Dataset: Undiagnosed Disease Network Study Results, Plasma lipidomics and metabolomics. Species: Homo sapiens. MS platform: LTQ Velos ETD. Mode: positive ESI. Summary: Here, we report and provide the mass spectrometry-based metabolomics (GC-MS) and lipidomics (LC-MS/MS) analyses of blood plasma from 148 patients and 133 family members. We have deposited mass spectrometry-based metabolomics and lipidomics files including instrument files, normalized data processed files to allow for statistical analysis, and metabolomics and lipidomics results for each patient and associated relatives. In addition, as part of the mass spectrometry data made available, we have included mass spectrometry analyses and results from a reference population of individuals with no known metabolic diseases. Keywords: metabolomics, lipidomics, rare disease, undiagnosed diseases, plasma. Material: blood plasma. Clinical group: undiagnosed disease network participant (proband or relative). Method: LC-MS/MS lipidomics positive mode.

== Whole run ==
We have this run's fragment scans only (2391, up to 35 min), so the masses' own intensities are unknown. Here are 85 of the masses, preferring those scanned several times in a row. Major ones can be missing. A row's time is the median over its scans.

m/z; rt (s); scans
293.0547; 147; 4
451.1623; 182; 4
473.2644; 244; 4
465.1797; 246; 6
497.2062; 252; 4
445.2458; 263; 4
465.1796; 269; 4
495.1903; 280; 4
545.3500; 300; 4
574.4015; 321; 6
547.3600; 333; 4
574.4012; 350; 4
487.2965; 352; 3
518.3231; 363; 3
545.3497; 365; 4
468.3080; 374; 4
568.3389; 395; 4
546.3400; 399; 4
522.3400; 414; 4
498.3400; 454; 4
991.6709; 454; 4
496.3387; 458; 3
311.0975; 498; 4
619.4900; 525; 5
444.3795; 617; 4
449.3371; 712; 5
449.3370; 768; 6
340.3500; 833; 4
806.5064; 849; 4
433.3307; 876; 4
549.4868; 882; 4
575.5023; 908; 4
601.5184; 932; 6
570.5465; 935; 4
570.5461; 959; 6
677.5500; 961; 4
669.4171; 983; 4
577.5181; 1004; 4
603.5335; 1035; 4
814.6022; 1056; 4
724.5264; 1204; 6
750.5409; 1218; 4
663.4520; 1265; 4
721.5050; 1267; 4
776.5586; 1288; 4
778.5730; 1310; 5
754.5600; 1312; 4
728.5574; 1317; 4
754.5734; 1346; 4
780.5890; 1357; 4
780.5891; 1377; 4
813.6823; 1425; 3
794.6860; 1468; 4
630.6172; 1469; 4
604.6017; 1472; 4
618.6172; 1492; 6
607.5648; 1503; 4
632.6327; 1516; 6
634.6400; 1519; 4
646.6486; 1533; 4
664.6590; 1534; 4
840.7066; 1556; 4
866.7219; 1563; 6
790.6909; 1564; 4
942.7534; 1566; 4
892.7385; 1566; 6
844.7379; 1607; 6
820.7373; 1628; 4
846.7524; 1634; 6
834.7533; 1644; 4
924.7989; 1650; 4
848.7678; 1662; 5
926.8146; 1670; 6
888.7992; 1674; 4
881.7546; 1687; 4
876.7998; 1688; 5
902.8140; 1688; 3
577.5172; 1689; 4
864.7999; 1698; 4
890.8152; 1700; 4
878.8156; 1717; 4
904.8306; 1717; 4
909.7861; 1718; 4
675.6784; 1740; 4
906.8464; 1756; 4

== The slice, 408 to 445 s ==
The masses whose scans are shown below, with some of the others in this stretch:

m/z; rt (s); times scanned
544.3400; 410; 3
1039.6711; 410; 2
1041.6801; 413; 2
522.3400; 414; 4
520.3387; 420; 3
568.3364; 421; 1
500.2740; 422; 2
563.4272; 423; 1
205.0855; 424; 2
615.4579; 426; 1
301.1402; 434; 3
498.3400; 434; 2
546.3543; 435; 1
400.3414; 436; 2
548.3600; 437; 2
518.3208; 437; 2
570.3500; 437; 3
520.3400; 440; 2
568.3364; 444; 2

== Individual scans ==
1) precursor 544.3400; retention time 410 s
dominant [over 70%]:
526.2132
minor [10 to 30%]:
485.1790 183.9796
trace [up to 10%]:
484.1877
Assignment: Ion formula C28H51NO7P+; adduct and structure open. A better scan would help confirm this. Much of the strong signal is not assigned to this ion.

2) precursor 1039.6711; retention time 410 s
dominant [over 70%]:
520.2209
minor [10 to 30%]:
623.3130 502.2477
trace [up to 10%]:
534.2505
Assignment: Ion formula probably C52H101N2O14P2+. A better scan would help confirm this. Much of the strong signal is not assigned to this ion.

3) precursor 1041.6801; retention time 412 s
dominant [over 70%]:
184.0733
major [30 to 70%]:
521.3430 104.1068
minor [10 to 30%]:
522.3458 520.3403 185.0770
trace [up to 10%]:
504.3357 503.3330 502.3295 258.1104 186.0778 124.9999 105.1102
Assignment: Ion formula probably C52H101N2O14P2+. The selected precursor is its M+2 isotope peak.

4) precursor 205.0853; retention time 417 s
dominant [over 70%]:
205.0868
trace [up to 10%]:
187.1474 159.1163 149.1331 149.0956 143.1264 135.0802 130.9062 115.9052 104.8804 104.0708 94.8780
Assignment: Ion formula probably C12H13O3+.

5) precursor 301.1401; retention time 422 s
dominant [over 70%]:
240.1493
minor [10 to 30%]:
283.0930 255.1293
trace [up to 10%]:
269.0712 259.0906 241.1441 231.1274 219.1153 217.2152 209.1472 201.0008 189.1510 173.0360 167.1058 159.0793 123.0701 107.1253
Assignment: Ion formula probably C16H22NaO4+.
Fragment ions:
- m/z 240.1493 C15H21NaO+•
- m/z 241.1441 C13H21O4+ (loss of C3HNa)

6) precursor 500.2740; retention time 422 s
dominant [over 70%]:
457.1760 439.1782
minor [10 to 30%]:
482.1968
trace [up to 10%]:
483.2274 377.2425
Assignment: Ion formula C23H44NNaO7P+; adduct and structure open. A better scan would help confirm this. Much of the strong signal is not assigned to this ion.

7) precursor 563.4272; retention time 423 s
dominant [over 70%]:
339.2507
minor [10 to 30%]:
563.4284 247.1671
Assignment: Ion formula probably C32H60NaO6+.
Fragment ions:
- m/z 247.1671 C14H24NaO2+
- m/z 339.2507 C18H36NaO4+
- m/z 563.4284 C32H60NaO6+ (precursor)

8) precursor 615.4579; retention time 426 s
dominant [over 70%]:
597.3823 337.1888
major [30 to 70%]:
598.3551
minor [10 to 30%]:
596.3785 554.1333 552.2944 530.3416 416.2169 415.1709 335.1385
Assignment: Ion formula probably C36H64NaO6+. A better scan would help confirm this.

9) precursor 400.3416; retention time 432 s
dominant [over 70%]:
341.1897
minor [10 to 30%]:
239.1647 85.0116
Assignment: Ion formula C23H46NO4+; adduct and structure open. Much of the strong signal is not assigned to this ion.

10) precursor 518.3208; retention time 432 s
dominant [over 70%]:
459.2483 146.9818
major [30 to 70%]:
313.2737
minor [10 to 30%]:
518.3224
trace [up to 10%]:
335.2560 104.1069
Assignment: Tentatively the lipid LPC 16:0 (C24H50NO7P, [M+Na]+).
Fragment ions:
- m/z 146.9818 C2H5NaO4P+
- m/z 313.2737 C19H37O3+
- m/z 459.2483 C21H41NaO7P+ (loss of C3H9N)
- m/z 518.3224 C24H50NNaO7P+ (precursor)

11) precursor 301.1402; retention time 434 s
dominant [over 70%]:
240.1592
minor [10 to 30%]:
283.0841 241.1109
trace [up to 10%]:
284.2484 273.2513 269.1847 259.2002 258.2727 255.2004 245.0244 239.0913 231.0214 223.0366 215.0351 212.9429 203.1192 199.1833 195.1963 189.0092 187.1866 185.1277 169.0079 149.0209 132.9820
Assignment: Ion formula C16H22NaO4+; adduct and structure open. Another ion of the same compound would help confirm this. Much of the strong signal is not assigned to this ion.

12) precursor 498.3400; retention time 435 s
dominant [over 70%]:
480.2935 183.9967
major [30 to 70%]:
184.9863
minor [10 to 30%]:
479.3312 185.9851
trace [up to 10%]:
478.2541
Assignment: Ion formula probably C27H48NO7+. A better scan would help confirm this. Much of the strong signal is not assigned to this ion.

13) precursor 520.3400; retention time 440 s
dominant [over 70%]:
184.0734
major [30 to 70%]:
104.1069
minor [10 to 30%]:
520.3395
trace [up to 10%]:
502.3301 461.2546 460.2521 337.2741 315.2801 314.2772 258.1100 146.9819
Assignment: Ion C26H51NO7P+, likely [M+H]+ of C26H50NO7P; structure open. Class: Glycerophospholipids.
Fragment ions:
- m/z 104.1069 C5H14NO+
- m/z 184.0734 C5H15NO4P+
- m/z 502.3301 C26H49NO6P+ (loss of H2O)
- m/z 520.3395 C26H51NO7P+ (precursor)

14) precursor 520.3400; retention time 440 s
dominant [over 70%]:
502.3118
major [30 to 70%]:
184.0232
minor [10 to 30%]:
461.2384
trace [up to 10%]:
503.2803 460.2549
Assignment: Ion formula C26H51NO7P+; adduct and structure open. A better scan would help confirm this. Much of the strong signal is not assigned to this ion.

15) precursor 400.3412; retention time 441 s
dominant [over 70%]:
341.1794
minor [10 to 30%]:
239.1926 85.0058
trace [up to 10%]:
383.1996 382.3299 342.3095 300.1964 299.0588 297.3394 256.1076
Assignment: Ion formula C23H46NO4+; adduct and structure open. Much of the strong signal is not assigned to this ion.

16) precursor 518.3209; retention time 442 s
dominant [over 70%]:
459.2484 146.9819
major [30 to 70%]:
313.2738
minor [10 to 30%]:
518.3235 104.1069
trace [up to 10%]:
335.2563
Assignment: Tentatively the lipid LPC 16:0 (C24H50NO7P, [M+Na]+).
Fragment ions:
- m/z 104.1069 C5H14NO+
- m/z 146.9819 C2H5NaO4P+
- m/z 313.2738 C19H37O3+
- m/z 459.2484 C21H41NaO7P+ (loss of C3H9N)
- m/z 518.3235 C24H50NNaO7P+ (precursor)

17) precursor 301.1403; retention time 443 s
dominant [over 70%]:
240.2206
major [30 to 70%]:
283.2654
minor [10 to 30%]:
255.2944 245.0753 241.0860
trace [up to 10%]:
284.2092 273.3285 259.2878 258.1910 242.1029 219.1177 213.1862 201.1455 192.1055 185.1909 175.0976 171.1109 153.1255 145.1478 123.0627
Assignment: Ion formula C16H22NaO4+; adduct and structure open. Another ion of the same compound would help confirm this.

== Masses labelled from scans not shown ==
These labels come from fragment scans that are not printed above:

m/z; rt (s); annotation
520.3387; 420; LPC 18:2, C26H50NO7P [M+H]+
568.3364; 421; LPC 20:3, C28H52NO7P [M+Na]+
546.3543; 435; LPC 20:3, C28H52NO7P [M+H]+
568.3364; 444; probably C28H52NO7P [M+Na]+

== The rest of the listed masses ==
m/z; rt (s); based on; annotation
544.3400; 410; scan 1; probably C28H51NO7P+ (the spectrum may be mixed)
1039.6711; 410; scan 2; tentatively C52H101N2O14P2+ (the spectrum may be mixed)
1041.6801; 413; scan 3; perhaps an isotope peak of C52H101N2O14P2+
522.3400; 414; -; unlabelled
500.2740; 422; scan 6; probably C23H44NNaO7P+ (the spectrum may be mixed)
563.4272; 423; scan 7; tentatively C32H60NaO6+
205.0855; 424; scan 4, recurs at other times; tentatively C12H13O3+ (perhaps background, or a peak's tail)
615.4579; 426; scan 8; tentatively C36H64NaO6+
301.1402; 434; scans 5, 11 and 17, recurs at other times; tentatively C16H22NaO4+ (perhaps background, or a peak's tail)
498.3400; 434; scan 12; tentatively C27H48NO7+ (the spectrum may be mixed)
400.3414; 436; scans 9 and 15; probably C23H46NO4+ (the spectrum may be mixed)
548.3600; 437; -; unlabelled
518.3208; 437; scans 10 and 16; tentatively LPC 16:0, C24H50NO7P [M+Na]+
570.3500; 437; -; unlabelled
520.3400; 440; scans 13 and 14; probably C26H50NO7P [M+H]+